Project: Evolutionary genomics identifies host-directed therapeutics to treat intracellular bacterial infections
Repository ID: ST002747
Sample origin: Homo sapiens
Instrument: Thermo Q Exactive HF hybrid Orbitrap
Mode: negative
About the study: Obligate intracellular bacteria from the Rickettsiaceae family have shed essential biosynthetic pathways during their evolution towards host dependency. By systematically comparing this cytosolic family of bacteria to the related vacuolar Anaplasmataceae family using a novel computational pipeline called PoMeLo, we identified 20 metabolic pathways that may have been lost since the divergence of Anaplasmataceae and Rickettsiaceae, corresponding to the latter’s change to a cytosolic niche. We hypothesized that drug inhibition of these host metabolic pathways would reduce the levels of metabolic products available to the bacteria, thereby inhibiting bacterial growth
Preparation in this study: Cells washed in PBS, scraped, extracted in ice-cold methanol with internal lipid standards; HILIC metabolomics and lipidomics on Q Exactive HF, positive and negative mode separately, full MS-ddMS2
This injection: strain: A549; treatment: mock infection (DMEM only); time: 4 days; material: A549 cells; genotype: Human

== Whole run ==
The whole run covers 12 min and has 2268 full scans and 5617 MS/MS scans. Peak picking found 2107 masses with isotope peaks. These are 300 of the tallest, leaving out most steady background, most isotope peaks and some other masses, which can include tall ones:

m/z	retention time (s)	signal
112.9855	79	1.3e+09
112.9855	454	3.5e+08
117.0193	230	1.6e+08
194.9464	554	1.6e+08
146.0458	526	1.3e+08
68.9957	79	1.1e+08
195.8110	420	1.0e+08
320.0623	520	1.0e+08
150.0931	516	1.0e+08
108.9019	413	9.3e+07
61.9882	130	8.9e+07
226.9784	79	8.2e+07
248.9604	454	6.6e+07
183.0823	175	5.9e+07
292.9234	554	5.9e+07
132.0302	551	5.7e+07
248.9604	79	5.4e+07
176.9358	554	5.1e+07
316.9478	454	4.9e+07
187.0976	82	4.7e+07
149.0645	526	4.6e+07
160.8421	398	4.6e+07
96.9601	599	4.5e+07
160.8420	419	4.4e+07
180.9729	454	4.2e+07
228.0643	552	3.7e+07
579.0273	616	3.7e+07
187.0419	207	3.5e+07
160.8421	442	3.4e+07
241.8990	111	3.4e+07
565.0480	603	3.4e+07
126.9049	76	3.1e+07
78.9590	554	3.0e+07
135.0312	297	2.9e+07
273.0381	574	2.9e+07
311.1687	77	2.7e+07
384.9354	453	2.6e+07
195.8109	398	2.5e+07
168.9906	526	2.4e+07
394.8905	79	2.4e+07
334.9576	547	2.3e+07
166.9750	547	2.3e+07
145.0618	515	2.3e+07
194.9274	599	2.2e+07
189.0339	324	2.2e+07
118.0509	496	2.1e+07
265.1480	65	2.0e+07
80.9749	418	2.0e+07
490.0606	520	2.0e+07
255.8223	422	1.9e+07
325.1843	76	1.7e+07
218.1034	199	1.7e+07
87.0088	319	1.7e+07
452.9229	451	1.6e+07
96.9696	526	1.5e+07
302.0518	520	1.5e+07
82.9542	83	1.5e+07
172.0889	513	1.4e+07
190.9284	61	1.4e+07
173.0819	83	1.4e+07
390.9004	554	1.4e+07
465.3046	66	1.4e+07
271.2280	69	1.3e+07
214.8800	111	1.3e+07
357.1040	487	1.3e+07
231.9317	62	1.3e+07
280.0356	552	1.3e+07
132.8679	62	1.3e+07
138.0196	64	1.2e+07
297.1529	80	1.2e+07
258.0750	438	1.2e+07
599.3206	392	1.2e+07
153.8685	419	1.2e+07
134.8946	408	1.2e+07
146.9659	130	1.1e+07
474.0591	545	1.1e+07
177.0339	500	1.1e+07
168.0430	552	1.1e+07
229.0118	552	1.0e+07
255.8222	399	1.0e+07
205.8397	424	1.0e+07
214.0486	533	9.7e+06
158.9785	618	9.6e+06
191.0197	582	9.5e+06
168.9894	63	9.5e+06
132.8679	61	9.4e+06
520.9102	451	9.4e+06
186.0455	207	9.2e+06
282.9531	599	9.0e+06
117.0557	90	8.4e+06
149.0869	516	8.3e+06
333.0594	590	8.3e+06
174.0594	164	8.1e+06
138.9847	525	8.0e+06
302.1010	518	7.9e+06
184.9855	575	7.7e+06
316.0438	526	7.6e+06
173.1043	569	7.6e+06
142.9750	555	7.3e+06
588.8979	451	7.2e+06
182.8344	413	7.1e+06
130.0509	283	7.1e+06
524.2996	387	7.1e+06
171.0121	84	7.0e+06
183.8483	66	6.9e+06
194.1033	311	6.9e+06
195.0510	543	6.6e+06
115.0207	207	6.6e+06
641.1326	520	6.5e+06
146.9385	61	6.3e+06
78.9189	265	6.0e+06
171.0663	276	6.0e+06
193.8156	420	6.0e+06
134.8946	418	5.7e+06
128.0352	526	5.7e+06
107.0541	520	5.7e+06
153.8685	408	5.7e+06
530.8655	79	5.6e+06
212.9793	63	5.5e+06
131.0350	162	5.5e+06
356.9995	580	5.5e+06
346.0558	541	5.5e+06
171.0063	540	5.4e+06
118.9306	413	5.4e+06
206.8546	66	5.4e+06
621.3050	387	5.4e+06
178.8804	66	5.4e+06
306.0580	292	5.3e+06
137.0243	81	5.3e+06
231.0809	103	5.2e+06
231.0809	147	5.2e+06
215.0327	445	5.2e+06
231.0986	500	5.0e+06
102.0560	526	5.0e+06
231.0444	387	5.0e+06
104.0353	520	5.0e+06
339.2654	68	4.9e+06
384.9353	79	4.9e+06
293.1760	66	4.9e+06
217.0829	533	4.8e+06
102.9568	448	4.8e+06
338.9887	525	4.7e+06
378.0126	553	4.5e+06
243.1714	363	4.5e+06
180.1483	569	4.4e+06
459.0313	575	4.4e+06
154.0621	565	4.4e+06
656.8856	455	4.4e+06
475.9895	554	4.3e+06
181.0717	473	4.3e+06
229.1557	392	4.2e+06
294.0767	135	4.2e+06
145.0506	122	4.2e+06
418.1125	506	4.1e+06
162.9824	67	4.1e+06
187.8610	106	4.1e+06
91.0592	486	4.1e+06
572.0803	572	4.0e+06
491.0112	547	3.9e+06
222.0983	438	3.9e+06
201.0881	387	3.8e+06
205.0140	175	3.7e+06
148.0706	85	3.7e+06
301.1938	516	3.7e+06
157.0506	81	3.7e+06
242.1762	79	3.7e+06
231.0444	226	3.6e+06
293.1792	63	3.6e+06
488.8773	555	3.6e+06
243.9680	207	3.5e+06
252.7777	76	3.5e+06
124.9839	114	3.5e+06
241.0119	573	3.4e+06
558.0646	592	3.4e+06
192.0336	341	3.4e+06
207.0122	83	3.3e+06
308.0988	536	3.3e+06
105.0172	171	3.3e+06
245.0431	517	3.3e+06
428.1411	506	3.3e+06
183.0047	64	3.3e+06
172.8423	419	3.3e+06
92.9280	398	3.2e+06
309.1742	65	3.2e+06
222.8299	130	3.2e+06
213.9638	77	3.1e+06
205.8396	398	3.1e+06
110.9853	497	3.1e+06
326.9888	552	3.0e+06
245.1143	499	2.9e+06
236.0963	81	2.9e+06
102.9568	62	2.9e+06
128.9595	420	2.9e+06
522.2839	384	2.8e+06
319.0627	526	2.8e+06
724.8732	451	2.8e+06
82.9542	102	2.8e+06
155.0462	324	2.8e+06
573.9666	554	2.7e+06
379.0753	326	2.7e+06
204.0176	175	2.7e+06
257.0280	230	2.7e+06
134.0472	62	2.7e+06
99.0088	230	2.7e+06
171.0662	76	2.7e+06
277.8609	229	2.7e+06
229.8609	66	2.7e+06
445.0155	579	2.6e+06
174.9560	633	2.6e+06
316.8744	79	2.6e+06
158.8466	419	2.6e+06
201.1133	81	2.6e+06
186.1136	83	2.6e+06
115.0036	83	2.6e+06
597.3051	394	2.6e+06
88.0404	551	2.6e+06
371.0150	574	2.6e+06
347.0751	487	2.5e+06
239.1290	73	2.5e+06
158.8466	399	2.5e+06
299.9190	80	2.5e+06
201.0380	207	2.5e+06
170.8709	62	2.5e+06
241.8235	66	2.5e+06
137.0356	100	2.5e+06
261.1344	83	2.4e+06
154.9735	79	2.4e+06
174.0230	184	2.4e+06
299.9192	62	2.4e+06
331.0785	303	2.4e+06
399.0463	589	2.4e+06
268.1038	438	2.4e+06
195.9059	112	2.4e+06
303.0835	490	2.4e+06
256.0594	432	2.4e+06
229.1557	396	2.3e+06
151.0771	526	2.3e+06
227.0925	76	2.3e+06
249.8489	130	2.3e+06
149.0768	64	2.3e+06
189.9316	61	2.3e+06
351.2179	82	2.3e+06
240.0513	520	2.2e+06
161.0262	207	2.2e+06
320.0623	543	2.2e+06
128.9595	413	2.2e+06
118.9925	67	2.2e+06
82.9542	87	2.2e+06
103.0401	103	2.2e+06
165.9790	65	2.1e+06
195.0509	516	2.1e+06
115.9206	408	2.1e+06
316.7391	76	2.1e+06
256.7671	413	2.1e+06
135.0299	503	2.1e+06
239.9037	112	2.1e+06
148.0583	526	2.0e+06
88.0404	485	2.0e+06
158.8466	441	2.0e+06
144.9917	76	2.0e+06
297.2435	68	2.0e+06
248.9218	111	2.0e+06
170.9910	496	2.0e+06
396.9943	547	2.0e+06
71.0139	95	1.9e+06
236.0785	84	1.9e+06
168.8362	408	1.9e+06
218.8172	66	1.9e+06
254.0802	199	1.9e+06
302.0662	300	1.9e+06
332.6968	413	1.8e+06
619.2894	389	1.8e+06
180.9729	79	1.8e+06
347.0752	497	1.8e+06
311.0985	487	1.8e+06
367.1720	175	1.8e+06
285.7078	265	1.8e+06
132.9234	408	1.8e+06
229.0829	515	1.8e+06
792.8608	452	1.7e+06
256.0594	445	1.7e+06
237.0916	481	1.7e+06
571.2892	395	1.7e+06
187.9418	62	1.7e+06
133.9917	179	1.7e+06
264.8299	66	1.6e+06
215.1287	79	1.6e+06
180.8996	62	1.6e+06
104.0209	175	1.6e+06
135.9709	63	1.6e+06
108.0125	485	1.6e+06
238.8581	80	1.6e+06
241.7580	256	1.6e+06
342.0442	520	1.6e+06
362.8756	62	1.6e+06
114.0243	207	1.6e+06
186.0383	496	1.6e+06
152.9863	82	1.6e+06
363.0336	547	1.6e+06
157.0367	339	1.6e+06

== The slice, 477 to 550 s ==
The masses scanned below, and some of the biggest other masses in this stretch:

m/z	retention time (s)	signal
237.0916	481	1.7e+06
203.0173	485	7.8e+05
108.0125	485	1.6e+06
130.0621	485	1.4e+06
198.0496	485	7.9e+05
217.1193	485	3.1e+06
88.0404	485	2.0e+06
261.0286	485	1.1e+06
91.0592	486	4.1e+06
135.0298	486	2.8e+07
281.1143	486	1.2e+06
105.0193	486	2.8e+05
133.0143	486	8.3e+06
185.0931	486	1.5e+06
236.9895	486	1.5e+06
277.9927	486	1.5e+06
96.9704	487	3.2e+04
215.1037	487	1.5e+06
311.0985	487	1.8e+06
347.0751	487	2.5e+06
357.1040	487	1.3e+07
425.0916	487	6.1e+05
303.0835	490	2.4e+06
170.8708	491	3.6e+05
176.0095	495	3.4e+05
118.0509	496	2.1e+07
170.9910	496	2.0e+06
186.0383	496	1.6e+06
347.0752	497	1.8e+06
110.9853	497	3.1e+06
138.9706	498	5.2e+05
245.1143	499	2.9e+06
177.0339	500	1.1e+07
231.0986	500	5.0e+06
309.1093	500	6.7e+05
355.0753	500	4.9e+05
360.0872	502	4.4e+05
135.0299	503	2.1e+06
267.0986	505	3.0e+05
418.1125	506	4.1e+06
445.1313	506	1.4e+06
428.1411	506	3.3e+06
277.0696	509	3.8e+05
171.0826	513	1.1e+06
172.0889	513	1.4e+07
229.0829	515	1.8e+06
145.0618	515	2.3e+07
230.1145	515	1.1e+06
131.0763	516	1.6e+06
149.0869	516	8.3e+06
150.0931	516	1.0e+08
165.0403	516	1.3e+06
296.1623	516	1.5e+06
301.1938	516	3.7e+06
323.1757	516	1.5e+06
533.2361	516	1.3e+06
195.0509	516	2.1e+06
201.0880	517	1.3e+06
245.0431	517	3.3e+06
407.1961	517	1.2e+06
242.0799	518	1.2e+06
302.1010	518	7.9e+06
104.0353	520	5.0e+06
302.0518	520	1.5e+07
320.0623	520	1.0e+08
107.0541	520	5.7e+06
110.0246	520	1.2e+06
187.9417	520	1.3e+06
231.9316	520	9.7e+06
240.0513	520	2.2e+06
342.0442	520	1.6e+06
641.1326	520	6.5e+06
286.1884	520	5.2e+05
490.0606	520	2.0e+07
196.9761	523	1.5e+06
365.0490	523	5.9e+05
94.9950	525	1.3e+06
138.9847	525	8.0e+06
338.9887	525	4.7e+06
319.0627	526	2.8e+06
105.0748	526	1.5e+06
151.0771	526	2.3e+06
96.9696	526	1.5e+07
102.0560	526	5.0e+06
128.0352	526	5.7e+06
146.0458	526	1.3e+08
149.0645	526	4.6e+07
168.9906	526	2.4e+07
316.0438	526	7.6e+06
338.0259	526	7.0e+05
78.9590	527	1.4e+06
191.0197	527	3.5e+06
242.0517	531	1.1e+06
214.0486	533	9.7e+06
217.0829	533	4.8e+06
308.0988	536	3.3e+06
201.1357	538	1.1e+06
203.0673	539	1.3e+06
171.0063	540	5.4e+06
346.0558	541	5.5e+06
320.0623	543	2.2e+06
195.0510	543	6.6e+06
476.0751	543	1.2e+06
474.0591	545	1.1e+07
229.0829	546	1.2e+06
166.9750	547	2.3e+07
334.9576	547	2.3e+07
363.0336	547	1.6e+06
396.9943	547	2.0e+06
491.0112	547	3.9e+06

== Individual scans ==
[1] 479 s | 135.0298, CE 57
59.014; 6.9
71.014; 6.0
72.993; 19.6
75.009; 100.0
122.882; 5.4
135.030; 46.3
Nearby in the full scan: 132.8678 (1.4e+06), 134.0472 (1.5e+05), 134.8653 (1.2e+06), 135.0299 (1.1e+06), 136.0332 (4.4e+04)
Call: The ion is C4H7O5-.
Assigned peaks:
- 135.030 = precursor
- 75.009 = C2H3O3- (loss of C2H4O2)
- 72.993 = C2HO3- (loss of C2H6O2)
- 71.014 = C3H3O2- (loss of CH2O2 + H2O)
- 59.014 = C2H3O2- (loss of C2H4O3)

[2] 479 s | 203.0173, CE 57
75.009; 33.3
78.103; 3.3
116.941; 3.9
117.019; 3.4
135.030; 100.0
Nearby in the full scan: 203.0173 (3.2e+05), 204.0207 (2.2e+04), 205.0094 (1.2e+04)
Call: The ion is C5H8NaO7-. This ion alone may not settle the call.
Assigned peaks:
- 135.030 = C4H7O5- (loss of CHNaO2)
- 75.009 = C2H3O3-

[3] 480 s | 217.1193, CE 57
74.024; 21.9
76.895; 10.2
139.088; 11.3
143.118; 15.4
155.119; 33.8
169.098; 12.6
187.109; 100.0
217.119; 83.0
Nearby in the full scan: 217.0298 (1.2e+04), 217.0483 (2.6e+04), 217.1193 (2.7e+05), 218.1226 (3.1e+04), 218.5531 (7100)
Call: Ion C9H17N2O4-, likely [M-H]- of C9H18N2O4; structure open.
Assigned peaks:
- 217.119 = precursor
- 187.109 = C8H15N2O3- (loss of CH2O)
- 169.098 = C8H13N2O2- (loss of CH4O2)
- 155.119 = C8H15N2O- (loss of CH2O3)
- 143.118 = C7H15N2O- (loss of C2H2O3)
- 139.088 = C7H11N2O- (loss of C2H6O3)
- 74.024 = C2H4NO2-
Chance of each structure for C9H18N2O4 [M-H]-:
- 16% Leu-Ser, CC(C)CC(N)C(=O)NC(CO)C(=O)O
- 11% isoleucylserine, CCC(C)C(N)C(=O)NC(CO)C(=O)O
- 73% other

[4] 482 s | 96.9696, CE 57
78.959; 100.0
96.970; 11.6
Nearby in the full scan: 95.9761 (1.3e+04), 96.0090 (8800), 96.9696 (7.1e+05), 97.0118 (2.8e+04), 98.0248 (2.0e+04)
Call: The ion is H2O4P-. May be an in-source fragment.
Assigned peaks:
- 96.970 = precursor
- 78.959 = O3P- (loss of H2O)

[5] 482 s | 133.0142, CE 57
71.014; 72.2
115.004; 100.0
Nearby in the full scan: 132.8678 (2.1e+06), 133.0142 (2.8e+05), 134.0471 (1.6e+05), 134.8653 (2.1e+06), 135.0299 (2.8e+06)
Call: The ion is C4H5O5-.
Assigned peaks:
- 115.004 = C4H3O4- (loss of H2O)
- 71.014 = C3H3O2- (loss of CH2O3)

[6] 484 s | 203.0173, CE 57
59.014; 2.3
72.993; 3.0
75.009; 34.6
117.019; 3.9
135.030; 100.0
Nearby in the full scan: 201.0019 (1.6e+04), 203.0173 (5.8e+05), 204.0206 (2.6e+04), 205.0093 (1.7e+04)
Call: The ion is C5H8NaO7-. This ion alone may not settle the call.
Assigned peaks:
- 135.030 = C4H7O5- (loss of CHNaO2)
- 75.009 = C2H3O3-

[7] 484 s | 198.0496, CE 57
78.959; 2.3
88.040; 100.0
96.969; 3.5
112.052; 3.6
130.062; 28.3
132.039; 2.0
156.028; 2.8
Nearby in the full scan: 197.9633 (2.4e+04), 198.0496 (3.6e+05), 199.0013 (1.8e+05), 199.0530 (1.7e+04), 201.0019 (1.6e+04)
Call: Ion C5H9N3NaO4-, likely [M-H+HCOONa]- of C4H9N3O2; structure open. This ion alone may not settle the call.
Assigned peaks:
- 130.062 = C4H8N3O2- (loss of CHNaO2)
- 88.040 = C3H6NO2-

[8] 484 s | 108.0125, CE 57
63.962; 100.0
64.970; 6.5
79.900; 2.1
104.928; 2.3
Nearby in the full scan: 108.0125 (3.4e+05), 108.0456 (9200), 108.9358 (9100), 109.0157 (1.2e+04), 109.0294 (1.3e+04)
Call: Ion C2H6NO2S-, likely [M-H]- of C2H7NO2S; structure open.
Assigned peaks:
- 64.970 = HO2S- (loss of C2H5N)
Chance of each structure for C2H7NO2S [M-H]-:
- 44% Hypotaurine, NCCS(=O)O
- 5% N-methylmethanesulfonamide, CNS(C)(=O)=O
- 51% other

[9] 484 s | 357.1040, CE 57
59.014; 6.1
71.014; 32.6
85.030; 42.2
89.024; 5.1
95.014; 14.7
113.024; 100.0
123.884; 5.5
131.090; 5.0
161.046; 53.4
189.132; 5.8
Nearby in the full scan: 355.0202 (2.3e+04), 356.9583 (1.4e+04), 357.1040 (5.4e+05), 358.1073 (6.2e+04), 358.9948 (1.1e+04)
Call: The ion is C12H21O12-.
Assigned peaks:
- 161.046 = C6H9O5-
- 113.024 = C5H5O3-
- 95.014 = C5H3O2-
- 89.024 = C3H5O3-
- 85.030 = C4H5O2-
- 71.014 = C3H3O2-
- 59.014 = C2H3O2-

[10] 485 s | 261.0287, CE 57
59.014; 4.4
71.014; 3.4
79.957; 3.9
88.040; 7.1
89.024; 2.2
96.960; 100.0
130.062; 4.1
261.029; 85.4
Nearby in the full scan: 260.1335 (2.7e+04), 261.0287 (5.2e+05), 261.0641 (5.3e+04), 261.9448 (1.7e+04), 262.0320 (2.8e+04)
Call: Ion C6H13O9S-, likely [M-H]- of C6H14O9S; structure open.
Assigned peaks:
- 261.029 = precursor
- 96.960 = HO4S-
- 59.014 = C2H3O2-
Chance of each structure for C6H14O9S [M-H]-:
- 11% O=S(=O)(O)OCC(O)C(O)C(O)C(O)CO (in silico)
- 89% other

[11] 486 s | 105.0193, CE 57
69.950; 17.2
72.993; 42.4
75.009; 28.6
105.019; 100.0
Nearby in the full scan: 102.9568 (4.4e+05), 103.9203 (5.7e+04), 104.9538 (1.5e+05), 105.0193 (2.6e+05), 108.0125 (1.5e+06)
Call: Ion C3H5O4-, likely [M-H]- of C3H6O4; structure open.
Assigned peaks:
- 105.019 = precursor
- 75.009 = C2H3O3- (loss of CH2O)
- 72.993 = C2HO3- (loss of CH4O)
Chance of each structure for C3H6O4 [M-H]-:
- 34% Glyceric acid, O=C(O)C(O)CO
- 14% 2-hydroxy-2-(hydroxymethoxy)acetaldehyde, O=CC(O)OCO
- 5% 1,1,3-trihydroxypropan-2-one, O=C(CO)C(O)O (in silico)
- 47% other

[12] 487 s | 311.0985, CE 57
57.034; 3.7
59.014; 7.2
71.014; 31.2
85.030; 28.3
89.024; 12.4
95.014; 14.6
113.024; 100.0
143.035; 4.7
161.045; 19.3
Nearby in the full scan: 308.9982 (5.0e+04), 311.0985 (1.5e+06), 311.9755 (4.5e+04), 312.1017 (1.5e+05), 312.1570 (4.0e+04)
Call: Appears at about the same time as scan 9, and the two masses fit one molecule, C11H20O10, as [M+HCOO]- there and [M-H]- here. The ion is then C11H19O10-.
Assigned peaks:
- 161.045 = C6H9O5-
- 143.035 = C6H7O4-
- 113.024 = C5H5O3-
- 95.014 = C5H3O2-
- 89.024 = C3H5O3-
- 85.030 = C4H5O2-
- 71.014 = C3H3O2-
- 59.014 = C2H3O2-
Chance of each structure for C11H20O10 [M-H]-:
- 14% Arabino-galactose, OCC1OC(O)C(O)C(OC2OCC(O)C(O)C2O)C1O
- 4% beta-Gal-(1->3)-Ara, OCC1OC(OC2C(O)COC(O)C2O)C(O)C(O)C1O
- 3% OCC(O)C1OC(OC2C(O)OCC(O)C2O)C(O)C1O
- 79% other

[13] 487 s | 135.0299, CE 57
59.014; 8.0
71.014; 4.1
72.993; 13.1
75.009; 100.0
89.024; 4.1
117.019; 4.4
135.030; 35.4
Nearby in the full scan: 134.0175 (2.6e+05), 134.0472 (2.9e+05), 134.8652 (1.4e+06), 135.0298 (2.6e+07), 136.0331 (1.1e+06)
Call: Level 2: Threonic acid | C4H8O5 | [M-H]- | O=C(O)C(O)C(O)CO.
Assigned peaks:
- 135.030 = precursor
- 117.019 = C4H5O4- (loss of H2O)
- 89.024 = C3H5O3- (loss of CH2O2)
- 75.009 = C2H3O3- (loss of C2H4O2)
- 72.993 = C2HO3- (loss of C2H6O2)
- 71.014 = C3H3O2- (loss of CH2O2 + H2O)
- 59.014 = C2H3O2- acetate or sugar cross-ring ion

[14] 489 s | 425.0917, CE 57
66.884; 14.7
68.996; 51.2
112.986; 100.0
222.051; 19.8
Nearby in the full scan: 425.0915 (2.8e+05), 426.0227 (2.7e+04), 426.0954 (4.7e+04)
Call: Comes out with scan 12, and the two masses fit one molecule, C11H20O10, as [M-H]- there and [M+CF3COO]- here. From this scan alone: Tentative composition C13H22NaO14-. This ion alone may not settle the call.
Assigned peaks:
- 112.986 = C2H2NaO4-
- 68.996 = CH2NaO2-

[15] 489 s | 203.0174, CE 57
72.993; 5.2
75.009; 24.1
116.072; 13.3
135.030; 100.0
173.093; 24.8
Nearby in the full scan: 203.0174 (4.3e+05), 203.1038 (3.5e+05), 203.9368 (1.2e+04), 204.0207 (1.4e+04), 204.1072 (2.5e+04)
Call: Elutes with scan 13, and the two masses fit one molecule, C4H8O5, as [M-H]- there and [M-H+HCOONa]- here. So this ion is probably C5H8NaO7-.
Assigned peaks:
- 135.030 = C4H7O5- (loss of CHNaO2)
- 75.009 = C2H3O3-
- 72.993 = C2HO3-

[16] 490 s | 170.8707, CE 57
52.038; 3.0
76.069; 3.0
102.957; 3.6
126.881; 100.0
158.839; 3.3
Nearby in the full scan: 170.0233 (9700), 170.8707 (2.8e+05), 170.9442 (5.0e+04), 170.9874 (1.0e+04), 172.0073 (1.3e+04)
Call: Reads as inorganic or metal-containing ion.

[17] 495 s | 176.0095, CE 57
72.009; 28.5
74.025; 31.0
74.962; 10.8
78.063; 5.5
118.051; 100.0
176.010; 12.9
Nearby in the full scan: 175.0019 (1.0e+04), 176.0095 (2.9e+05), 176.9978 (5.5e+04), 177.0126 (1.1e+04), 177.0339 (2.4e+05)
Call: No confident match or formula.

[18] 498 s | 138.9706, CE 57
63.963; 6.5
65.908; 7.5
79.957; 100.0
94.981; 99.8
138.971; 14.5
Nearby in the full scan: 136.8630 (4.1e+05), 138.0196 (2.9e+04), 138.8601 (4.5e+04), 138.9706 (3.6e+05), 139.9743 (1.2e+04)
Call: Ion C2H3O5S-, likely [M-H]- of C2H4O5S; structure open.
Assigned peaks:
- 138.971 = precursor
- 94.981 = CH3O3S- (loss of CO2)
Chance of each structure for C2H4O5S [M-H]-:
- 42% Sulfoacetic acid, O=C(O)CS(=O)(=O)O
- 7% carboxy methanesulfonate, CS(=O)(=O)OC(=O)O
- 6% methoxysulfonylformic acid, COS(=O)(=O)C(=O)O
- 45% other

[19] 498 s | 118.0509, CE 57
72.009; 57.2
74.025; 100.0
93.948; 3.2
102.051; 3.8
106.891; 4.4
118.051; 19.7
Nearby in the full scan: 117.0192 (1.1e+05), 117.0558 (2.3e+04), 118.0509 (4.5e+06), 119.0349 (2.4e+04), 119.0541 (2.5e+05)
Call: Ion C4H8NO3-, likely [M-H]- of C4H9NO3; structure open.
Assigned peaks:
- 118.051 = precursor
- 74.025 = C2H4NO2- (loss of C2H4O)
- 72.009 = C2H2NO2- (loss of C2H6O)
Chance of each structure for C4H9NO3 [M-H]-:
- 33% 2,3-dihydroxybutanamide, CC(O)C(O)C(N)=O
- 31% threonine, CC(O)C(N)C(=O)O
- 15% O-methylserine, COCC(N)C(=O)O
- 21% other

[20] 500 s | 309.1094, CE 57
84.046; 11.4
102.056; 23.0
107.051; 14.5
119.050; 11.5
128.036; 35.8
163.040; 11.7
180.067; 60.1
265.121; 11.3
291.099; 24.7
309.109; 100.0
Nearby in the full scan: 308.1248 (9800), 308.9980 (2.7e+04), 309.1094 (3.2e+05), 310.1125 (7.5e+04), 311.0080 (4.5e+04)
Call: The ion is C14H17N2O6-. Likely class: Carboxylic acids and derivatives.
Assigned peaks:
- 309.109 = precursor
- 291.099 = C14H15N2O5- (loss of H2O)
- 180.067 = C9H10NO3-
- 163.040 = C9H7O3-
- 128.036 = C5H6NO3-
- 119.050 = C8H7O-
- 107.051 = C7H7O-
- 102.056 = C4H8NO2-
- 84.046 = C4H6NO-

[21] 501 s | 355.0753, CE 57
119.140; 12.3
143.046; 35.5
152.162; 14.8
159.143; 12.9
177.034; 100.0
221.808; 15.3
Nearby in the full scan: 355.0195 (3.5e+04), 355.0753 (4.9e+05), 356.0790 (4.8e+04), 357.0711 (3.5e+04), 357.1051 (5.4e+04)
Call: The ion is C10H19N4O6S2-. Likely class: Carboxylic acids and derivatives. This ion alone may not settle the call.
Assigned peaks:
- 177.034 = C5H9N2O3S-
- 143.046 = C5H7N2O3-

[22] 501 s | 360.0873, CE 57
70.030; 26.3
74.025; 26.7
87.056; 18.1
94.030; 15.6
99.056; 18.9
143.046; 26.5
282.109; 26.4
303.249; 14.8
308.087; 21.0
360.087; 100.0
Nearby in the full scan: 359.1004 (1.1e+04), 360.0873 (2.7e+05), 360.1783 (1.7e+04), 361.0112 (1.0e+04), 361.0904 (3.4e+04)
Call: Ion C13H18N3O7S-, likely [M-H]- of C13H19N3O7S; structure open.
Assigned peaks:
- 360.087 = precursor
- 282.109 = C12H16N3O5- (loss of CH2O2S)
- 143.046 = C5H7N2O3-
- 99.056 = C4H7N2O-
- 94.030 = C5H4NO-
- 87.056 = C3H7N2O-
- 74.025 = C2H4NO2-
- 70.030 = C3H4NO-
Chance of each structure for C13H19N3O7S [M-H]-:
- 13% C=CC(=O)NC(CCC(=O)NC(CS)C(=O)NCC(=O)O)C(=O)O (in silico)
- 9% O=C(O)CNC(=O)C1CSCCC(=O)NC(C(=O)O)CCC(=O)N1
- 5% O=CC=CNC(CCC(=O)NC(CS)C(=O)NCC(=O)O)C(=O)O (in silico)
- 73% other

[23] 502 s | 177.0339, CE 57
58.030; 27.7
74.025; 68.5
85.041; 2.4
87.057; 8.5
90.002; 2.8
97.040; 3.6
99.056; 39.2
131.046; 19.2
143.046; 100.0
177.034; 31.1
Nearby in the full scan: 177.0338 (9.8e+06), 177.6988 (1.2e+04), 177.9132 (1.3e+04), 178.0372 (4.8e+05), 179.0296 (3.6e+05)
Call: [M-H]-, C5H10N2O3S, NC(CS)C(O)=NCC(=O)O, Cys-gly [level 2].
Assigned peaks:
- 177.034 = precursor
- 143.046 = C5H7N2O3- (loss of H2S)
- 131.046 = C4H7N2O3- (loss of CH2S)
- 99.056 = C4H7N2O- (loss of CH2O2S)
- 74.025 = C2H4NO2- glycinate
- 58.030 = C2H4NO-

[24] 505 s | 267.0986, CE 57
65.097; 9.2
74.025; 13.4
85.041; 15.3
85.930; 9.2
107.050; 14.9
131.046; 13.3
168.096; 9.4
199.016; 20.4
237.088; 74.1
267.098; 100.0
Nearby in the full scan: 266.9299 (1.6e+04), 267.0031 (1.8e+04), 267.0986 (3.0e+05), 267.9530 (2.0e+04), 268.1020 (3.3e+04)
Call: Ion C12H15N2O5-, likely [M-H]- of C12H16N2O5; structure open.
Assigned peaks:
- 267.098 = precursor
- 237.088 = C11H13N2O4- (loss of CH2O)
- 131.046 = C4H7N2O3-
- 107.050 = C7H7O-
- 85.041 = C3H5N2O-
- 74.025 = C2H4NO2-
Chance of each structure for C12H16N2O5 [M-H]-:
- 22% Tyrosyl-Serine, NC(Cc1ccc(O)cc1)C(=O)NC(CO)C(=O)O
- 78% other

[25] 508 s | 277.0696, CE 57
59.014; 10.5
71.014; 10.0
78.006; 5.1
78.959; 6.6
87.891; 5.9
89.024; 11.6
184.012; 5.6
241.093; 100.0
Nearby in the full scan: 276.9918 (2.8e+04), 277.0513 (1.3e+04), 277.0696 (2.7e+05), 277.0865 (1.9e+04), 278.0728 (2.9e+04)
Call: Ion C8H18ClO8-, likely [M+Cl]- of C8H18O8; structure open.
Assigned peaks:
- 241.093 = C8H17O8- (loss of HCl)
- 89.024 = C3H5O3-
- 78.959 = CClO2-
- 71.014 = C3H3O2-
- 59.014 = C2H3O2-
Chance of each structure for C8H18O8 [M+Cl]-:
- 22% OCC(O)C(O)C(O)C(O)C(O)C(O)CO
- 4% OCC(O)C(O)C(O)(CO)C(O)C(O)CO (in silico)
- 3% OCC(O)C(O)C(O)C(O)(CO)C(O)CO (in silico)
- 71% other

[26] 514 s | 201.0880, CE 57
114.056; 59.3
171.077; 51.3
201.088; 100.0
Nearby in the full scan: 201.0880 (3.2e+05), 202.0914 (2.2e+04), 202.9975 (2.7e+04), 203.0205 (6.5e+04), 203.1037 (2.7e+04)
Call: Ion C8H13N2O4-, likely [M-H]- of C8H14N2O4; structure open. Likely class: Carboxylic acids and derivatives.
Assigned peaks:
- 201.088 = precursor
- 171.077 = C7H11N2O3- (loss of CH2O)
- 114.056 = C5H8NO2- (loss of C3H5NO2)
Chance of each structure for C8H14N2O4 [M-H]-:
- 18% Ser-Pro, NC(CO)C(=O)N1CCCC1C(=O)O
- 82% other

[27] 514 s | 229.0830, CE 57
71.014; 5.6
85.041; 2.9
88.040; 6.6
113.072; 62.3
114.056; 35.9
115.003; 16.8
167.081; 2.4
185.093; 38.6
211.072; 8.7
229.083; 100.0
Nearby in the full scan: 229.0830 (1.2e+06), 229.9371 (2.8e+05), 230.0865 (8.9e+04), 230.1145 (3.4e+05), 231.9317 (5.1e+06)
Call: The ion is C9H13N2O5-.
Assigned peaks:
- 229.083 = precursor
- 211.072 = C9H11N2O4- (loss of H2O)
- 185.093 = C8H13N2O3- (loss of CO2)
- 115.003 = C4H3O4-
- 114.056 = C5H8NO2-
- 113.072 = C5H9N2O-
- 88.040 = C3H6NO2-
- 85.041 = C3H5N2O-
- 71.014 = C3H3O2-

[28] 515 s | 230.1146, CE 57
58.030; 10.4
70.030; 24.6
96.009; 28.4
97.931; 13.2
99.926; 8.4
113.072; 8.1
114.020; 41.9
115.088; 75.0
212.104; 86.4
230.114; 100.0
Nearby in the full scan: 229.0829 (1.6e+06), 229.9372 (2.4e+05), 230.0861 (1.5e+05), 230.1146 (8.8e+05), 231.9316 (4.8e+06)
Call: The ion is C9H16N3O4-.
Assigned peaks:
- 230.114 = precursor
- 212.104 = C9H14N3O3- (loss of H2O)
- 115.088 = C5H11N2O-
- 114.020 = C4H4NO3-
- 113.072 = C5H9N2O-
- 96.009 = C4H2NO2-
- 70.030 = C3H4NO-
- 58.030 = C2H4NO-

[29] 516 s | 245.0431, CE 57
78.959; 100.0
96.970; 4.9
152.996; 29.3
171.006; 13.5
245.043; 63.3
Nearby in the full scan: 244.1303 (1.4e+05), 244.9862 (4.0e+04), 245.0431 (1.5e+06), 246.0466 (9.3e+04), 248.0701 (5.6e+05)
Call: The ion is C6H14O8P-.
Assigned peaks:
- 245.043 = precursor
- 171.006 = C3H8O6P- (loss of C3H6O2)
- 152.996 = C3H6O5P- (loss of C3H8O3)
- 96.970 = H2O4P-
- 78.959 = O3P-

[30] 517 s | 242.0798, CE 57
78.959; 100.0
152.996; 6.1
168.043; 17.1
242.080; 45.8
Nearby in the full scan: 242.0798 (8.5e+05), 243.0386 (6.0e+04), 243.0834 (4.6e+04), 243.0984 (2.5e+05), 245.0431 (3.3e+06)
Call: The ion is C7H17NO6P-.
Assigned peaks:
- 242.080 = precursor
- 168.043 = C4H11NO4P- (loss of C3H6O2)
- 152.996 = C3H6O5P- (loss of C4H11NO)
- 78.959 = O3P-

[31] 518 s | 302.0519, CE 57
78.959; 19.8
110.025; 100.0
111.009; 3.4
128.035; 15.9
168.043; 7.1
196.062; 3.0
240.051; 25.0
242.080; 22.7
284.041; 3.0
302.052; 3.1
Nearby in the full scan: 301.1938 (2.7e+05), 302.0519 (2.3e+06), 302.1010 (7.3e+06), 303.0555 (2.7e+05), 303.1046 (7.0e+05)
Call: Ion C11H12NO9-, likely [M-H]- of C11H13NO9; structure open.
Assigned peaks:
- 302.052 = precursor
- 240.051 = C10H10NO6- (loss of CH2O3)
- 128.035 = C5H6NO3-
- 110.025 = C5H4NO2-
Chance of each structure for C11H13NO9 [M-H]-:
- 12% O=C(O)CCC(C(=O)O)N1C(=O)CC(O)(CC(=O)O)C1=O
- 11% O=C(O)C=C(CC(=O)NC(CCC(=O)O)C(=O)O)C(=O)O (in silico)
- 77% other

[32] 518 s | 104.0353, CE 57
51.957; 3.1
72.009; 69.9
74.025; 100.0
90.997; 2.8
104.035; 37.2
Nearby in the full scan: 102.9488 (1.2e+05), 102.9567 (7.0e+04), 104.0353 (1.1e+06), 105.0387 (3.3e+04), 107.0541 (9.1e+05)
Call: Ion C3H6NO3-, likely [M-H]- of C3H7NO3; structure open.
Assigned peaks:
- 104.035 = precursor
- 74.025 = C2H4NO2- (loss of CH2O)
- 72.009 = C2H2NO2- (loss of CH4O)
Chance of each structure for C3H7NO3 [M-H]-:
- 44% SERINE, NC(CO)C(=O)O
- 13% 2,3-dihydroxypropanamide, NC(=O)C(O)CO
- 43% other

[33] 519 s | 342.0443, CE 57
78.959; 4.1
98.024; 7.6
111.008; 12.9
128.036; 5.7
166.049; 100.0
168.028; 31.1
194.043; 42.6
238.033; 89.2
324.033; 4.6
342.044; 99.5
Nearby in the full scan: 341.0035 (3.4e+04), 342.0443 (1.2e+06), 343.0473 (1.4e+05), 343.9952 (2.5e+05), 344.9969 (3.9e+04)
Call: Ion C11H13NNaO10-, likely [M+Na-2H]- of C11H15NO10; structure open. This ion alone may not settle the call.
Assigned peaks:
- 342.044 = precursor
- 324.033 = C11H11NNaO9- (loss of H2O)
- 238.033 = C8H9NNaO6-
- 194.043 = C7H9NNaO4-
- 168.028 = C5H7NNaO4-
- 166.049 = C6H9NNaO3-
- 128.036 = C5H6NO3-
- 111.008 = C5H3O3-
- 98.024 = C4H4NO2-

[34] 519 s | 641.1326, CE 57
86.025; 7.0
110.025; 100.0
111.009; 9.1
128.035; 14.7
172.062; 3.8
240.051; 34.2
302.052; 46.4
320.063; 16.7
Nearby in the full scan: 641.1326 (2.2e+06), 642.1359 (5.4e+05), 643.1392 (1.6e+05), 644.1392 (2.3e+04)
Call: Ion C22H29N2O20-, likely [2M-H]- of C11H15NO10; structure open. Likely class: Carboxylic acids and derivatives. This ion alone may not settle the call.
Assigned peaks:
- 320.063 = C11H14NO10-
- 302.052 = C11H12NO9-
- 240.051 = C10H10NO6-
- 128.035 = C5H6NO3-
- 111.009 = C5H3O3-
- 110.025 = C5H4NO2-
- 86.025 = C3H4NO2-

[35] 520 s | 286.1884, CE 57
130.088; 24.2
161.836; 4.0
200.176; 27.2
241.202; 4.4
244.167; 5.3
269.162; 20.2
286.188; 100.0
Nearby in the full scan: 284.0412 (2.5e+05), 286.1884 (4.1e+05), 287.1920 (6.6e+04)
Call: Ion C12H24N5O3-, likely [M-H]- of C12H25N5O3; structure open. Likely class: Carboxylic acids and derivatives.
Assigned peaks:
- 286.188 = precursor
- 269.162 = C12H21N4O3- (loss of NH3)
- 244.167 = C11H22N3O3- (loss of CH2N2)
- 200.176 = C10H22N3O- (loss of C2H2N2O2)
- 130.088 = C6H12NO2-
Chance of each structure for C12H25N5O3 [M-H]-:
- 28% Arginylleucine, CC(C)CC(NC(=O)C(N)CCCNC(=N)N)C(=O)O
- 14% CCC(C)C(NC(=O)C(N)CCCN=C(N)N)C(=O)O
- 58% other

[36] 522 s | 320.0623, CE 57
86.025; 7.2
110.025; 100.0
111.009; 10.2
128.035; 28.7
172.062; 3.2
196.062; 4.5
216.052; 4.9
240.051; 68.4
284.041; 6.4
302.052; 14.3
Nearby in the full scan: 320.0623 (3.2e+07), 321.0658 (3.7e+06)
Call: Comes out with scan 33, and the two masses fit one molecule, C11H15NO10, as [M+Na-2H]- there and [M-H]- here. So this ion is probably C11H14NO10-.
Assigned peaks:
- 302.052 = C11H12NO9- (loss of H2O)
- 284.041 = C11H10NO8- (loss of 2 H2O)
- 240.051 = C10H10NO6- (loss of CH4O4)
- 216.052 = C8H10NO6-
- 196.062 = C9H10NO4-
- 128.035 = C5H6NO3-
- 111.009 = C5H3O3-
- 110.025 = C5H4NO2-
- 86.025 = C3H4NO2-

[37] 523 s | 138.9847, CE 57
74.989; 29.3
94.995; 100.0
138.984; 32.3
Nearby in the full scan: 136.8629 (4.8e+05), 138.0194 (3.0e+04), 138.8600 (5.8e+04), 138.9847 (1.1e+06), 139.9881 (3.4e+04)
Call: Ion C3HF2O4-, likely [M-H]- of C3H2F2O4; structure open.
Assigned peaks:
- 138.984 = precursor
- 94.995 = C2HF2O2- (loss of CO2)
- 74.989 = C2FO2- (loss of CHFO2)
Chance of each structure for C3H2F2O4 [M-H]-:
- 45% 2,2-difluoropropanedioic acid, O=C(O)C(F)(F)C(=O)O
- 55% other

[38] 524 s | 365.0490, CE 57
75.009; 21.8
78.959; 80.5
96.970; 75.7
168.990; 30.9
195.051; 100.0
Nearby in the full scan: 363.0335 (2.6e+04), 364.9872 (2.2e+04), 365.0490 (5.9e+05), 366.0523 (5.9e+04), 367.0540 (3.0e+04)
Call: The ion is C9H18O13P-.
Assigned peaks:
- 195.051 = C6H11O7-
- 168.990 = C3H6O6P-
- 96.970 = H2O4P-
- 78.959 = O3P-
- 75.009 = C2H3O3-

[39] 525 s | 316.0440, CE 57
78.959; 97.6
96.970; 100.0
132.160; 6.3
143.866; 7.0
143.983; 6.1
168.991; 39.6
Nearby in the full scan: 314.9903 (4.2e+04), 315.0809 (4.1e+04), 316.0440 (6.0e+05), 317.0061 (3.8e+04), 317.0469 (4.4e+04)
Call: Ion C8H15NO10P-, likely [M-H]- of C8H16NO10P; structure open.
Assigned peaks:
- 168.991 = C3H6O6P-
- 96.970 = H2O4P-
- 78.959 = O3P-

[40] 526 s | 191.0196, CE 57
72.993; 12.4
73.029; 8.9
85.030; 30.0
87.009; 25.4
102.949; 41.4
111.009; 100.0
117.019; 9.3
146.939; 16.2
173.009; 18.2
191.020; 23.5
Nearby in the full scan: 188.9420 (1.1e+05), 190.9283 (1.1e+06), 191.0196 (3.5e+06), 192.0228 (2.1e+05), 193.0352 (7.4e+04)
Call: Ion C6H7O7-, likely [M-H]- of C6H8O7; structure open.
Assigned peaks:
- 191.020 = precursor
- 173.009 = C6H5O6- (loss of H2O)
- 117.019 = C4H5O4- (loss of C2H2O3)
- 111.009 = C5H3O3- (loss of CH4O4)
- 87.009 = C3H3O3-
- 85.030 = C4H5O2-
- 73.029 = C3H5O2-
- 72.993 = C2HO3-
Chance of each structure for C6H8O7 [M-H]-:
- 28% Citric acid, O=C(O)CC(O)(CC(=O)O)C(=O)O
- 14% Isocitric acid, O=C(O)CC(C(=O)O)C(O)C(=O)O
- 3% 2-(dioxiran-3-ylmethyl)-2-hydroxybutanedioic acid, O=C(O)CC(O)(CC1OO1)C(=O)O
- 55% other

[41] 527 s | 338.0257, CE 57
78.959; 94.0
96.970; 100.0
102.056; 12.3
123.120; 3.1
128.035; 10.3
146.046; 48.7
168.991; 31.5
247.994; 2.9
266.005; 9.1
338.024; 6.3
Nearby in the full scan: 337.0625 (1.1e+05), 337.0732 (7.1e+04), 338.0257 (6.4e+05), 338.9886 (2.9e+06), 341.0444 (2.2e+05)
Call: Elutes with scan 39, and the two masses fit one molecule, C8H16NO10P, as [M-H]- there and [M+Na-2H]- here. The ion is then C8H14NNaO10P-.
Assigned peaks:
- 338.024 = precursor
- 266.005 = C5H10NNaO8P- (loss of C3H4O2)
- 146.046 = C5H8NO4-
- 128.035 = C5H6NO3-
- 102.056 = C4H8NO2-
- 96.970 = H2O4P-
- 78.959 = O3P-

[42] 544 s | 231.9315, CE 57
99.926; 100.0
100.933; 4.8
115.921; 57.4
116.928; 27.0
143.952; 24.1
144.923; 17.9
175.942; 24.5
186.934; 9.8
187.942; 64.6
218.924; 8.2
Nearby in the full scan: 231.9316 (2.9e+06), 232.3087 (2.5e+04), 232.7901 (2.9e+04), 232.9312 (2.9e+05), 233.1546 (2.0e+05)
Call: Reads as inorganic or metal-containing ion.

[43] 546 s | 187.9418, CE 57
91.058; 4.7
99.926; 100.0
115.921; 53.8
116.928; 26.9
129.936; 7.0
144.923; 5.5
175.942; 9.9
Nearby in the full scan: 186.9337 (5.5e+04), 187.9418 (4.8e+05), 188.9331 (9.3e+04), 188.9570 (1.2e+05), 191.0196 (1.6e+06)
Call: Reads as inorganic or metal-containing ion.

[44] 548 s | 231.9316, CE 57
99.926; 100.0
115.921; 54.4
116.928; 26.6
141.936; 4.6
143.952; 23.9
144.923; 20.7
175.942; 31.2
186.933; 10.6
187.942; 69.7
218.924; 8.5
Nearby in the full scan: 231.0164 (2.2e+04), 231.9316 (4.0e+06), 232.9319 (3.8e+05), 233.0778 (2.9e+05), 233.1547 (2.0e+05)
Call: Reads as inorganic or metal-containing ion.

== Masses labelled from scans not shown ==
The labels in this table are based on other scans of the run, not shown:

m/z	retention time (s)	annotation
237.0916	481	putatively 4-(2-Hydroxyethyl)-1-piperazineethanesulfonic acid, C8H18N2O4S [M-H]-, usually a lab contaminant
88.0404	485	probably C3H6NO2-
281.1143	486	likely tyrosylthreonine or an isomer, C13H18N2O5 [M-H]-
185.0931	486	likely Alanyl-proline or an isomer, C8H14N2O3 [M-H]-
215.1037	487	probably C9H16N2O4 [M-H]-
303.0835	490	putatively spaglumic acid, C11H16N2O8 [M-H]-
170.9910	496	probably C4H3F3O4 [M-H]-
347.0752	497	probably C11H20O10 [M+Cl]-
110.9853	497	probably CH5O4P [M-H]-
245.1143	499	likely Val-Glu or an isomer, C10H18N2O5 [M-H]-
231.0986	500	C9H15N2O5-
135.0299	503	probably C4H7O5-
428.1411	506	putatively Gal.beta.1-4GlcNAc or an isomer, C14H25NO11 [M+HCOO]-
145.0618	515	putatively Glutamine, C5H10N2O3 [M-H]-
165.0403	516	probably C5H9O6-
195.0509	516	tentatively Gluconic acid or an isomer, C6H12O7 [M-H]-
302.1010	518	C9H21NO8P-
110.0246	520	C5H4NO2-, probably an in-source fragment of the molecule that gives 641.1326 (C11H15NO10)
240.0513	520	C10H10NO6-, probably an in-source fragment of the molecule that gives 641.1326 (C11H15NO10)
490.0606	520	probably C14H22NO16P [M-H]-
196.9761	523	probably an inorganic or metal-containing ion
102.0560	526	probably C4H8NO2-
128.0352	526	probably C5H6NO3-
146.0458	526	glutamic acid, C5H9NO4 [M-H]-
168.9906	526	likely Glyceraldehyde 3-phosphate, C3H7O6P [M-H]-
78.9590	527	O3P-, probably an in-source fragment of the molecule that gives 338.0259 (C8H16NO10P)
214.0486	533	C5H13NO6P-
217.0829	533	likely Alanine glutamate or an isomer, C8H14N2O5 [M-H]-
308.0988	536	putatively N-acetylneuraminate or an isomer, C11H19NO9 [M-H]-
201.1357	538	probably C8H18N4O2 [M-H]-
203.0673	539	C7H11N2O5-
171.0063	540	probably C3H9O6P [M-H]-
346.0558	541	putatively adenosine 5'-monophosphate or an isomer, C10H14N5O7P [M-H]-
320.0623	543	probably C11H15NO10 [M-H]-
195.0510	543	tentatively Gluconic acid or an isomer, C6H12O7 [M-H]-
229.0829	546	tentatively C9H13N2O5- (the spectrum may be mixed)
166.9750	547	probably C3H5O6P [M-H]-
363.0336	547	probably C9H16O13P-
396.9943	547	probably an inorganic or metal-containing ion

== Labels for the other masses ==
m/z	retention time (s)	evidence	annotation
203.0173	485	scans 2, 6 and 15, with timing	probably [M-H+HCOONa]- of the molecule that gives 135.0298 (putatively Threonic acid)
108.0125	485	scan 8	probably C2H7NO2S [M-H]-
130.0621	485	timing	probably [M-H]- of the molecule that gives 198.0496 (C4H9N3O2)
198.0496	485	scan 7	probably C4H9N3O2 [M-H+HCOONa]-
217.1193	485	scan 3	probably C9H18N2O4 [M-H]-
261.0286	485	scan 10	probably C6H14O9S [M-H]-
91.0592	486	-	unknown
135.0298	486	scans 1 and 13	putatively Threonic acid, C4H8O5 [M-H]-
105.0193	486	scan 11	probably C3H6O4 [M-H]-
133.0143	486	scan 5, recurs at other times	C4H5O5- (perhaps background, or a peak's tail)
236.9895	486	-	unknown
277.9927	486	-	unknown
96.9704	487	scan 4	probably H2O4P-
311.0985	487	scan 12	probably C11H20O10 [M-H]-
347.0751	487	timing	probably [M+Cl]- of the molecule that gives 311.0985 (C11H20O10)
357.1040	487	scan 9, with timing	probably [M+HCOO]- of the molecule that gives 311.0985 (C11H20O10)
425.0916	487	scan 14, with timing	tentatively C13H22NaO14-, though it may just be [M+CF3COO]- of the molecule that gives 311.0985 (C11H20O10)
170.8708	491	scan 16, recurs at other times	probably an inorganic or metal-containing ion (perhaps background, or a peak's tail)
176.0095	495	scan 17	unknown
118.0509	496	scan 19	probably C4H9NO3 [M-H]-
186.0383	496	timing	probably [M-H+HCOONa]- of the molecule that gives 118.0509 (C4H9NO3)
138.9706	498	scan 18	probably C2H4O5S [M-H]-
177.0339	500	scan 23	putatively Cys-gly, C5H10N2O3S [M-H]-
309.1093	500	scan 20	C14H17N2O6-
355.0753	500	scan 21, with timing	probably [2M-H]- of the molecule that gives 177.0339 (putatively Cys-gly)
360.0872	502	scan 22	probably C13H19N3O7S [M-H]-
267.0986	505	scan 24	probably C12H16N2O5 [M-H]-
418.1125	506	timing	probably [M+Cl]- of the molecule that gives 428.1411 (putatively Gal.beta.1-4GlcNAc or an isomer)
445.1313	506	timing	probably [M+NO3]- of the molecule that gives 428.1411 (putatively Gal.beta.1-4GlcNAc or an isomer)
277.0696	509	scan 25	probably C8H18O8 [M+Cl]-
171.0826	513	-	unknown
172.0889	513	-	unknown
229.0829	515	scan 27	C9H13N2O5-
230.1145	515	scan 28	C9H16N3O4-
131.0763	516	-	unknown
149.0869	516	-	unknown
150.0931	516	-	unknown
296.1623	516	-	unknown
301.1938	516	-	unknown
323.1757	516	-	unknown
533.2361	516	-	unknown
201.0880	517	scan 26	probably C8H14N2O4 [M-H]-
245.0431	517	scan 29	C6H14O8P-
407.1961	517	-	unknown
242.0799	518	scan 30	C7H17NO6P-
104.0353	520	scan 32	probably C3H7NO3 [M-H]-
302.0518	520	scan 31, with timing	probably [M-H-H2O]- of the molecule that gives 641.1326 (C11H15NO10)
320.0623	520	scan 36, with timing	probably [M-H]- of the molecule that gives 342.0442 (C11H15NO10)
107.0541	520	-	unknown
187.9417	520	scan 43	probably an inorganic or metal-containing ion
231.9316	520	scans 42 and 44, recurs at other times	probably an inorganic or metal-containing ion (perhaps background, or a peak's tail)
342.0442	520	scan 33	probably C11H15NO10 [M+Na-2H]-
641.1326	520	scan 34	probably C11H15NO10 [2M-H]-
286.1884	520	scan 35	probably C12H25N5O3 [M-H]-
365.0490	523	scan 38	C9H18O13P-
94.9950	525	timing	probably an in-source fragment of the molecule that gives 138.9847 (C3H2F2O4)
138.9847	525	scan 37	probably C3H2F2O4 [M-H]-
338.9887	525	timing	probably [2M-H]- of the molecule that gives 168.9906 (likely Glyceraldehyde 3-phosphate)
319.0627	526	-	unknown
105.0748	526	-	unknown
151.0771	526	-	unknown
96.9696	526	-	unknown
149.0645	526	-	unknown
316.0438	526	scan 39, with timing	probably [M-H]- of the molecule that gives 338.0259 (C8H16NO10P)
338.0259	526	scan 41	probably C8H16NO10P [M+Na-2H]-
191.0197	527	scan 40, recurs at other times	probably C6H8O7 [M-H]- (perhaps background, or a peak's tail)
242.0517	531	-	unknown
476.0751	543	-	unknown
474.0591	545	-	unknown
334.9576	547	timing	probably [2M-H]- of the molecule that gives 166.9750 (C3H5O6P)
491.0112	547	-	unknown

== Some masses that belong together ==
- At 485 s, 2 masses probably come from one molecule, C4H9N3O2: 198.0496 [M-H+HCOONa]- and 130.0621 [M-H]-.
- At 486 s, 2 masses probably come from one molecule, putatively Threonic acid (C4H8O5): 135.0298 [M-H]- and 203.0173 [M-H+HCOONa]-.
- At 487 s, 3 masses probably come from one molecule, C11H20O10: 311.0985 [M-H]-, 357.1040 [M+HCOO]- and 347.0751 [M+Cl]-.
- At 496 s, 2 masses probably come from one molecule, C4H9NO3: 118.0509 [M-H]- and 186.0383 [M-H+HCOONa]-.
- At 500 s, 2 masses probably come from one molecule, putatively Cys-gly (C5H10N2O3S): 177.0339 [M-H]- and 355.0753 [2M-H]-.
- At 506 s, 3 masses probably come from one molecule, putatively Gal.beta.1-4GlcNAc or an isomer (C14H25NO11): 428.1411 [M+HCOO]-, 418.1125 [M+Cl]- and 445.1313 [M+NO3]-.
- At 520 s, 2 masses probably come from one molecule, C11H15NO10: 342.0442 [M+Na-2H]- and 320.0623 [M-H]-.
- At 520 s, 4 masses probably come from one molecule, C11H15NO10: 641.1326 [2M-H]-, 302.0518 [M-H-H2O]-, 110.0246 fragment and 240.0513 fragment.
- At 525 s, 2 masses probably come from one molecule, C3H2F2O4: 138.9847 [M-H]- and 94.9950 fragment.
- At 526 s, 2 masses probably come from one molecule, likely Glyceraldehyde 3-phosphate (C3H7O6P): 168.9906 [M-H]- and 338.9887 [2M-H]-.
- At 526 s, 3 masses probably come from one molecule, C8H16NO10P: 338.0259 [M+Na-2H]-, 316.0438 [M-H]- and 78.9590 fragment.
- At 547 s, 2 masses probably come from one molecule, C3H5O6P: 166.9750 [M-H]- and 334.9576 [2M-H]-.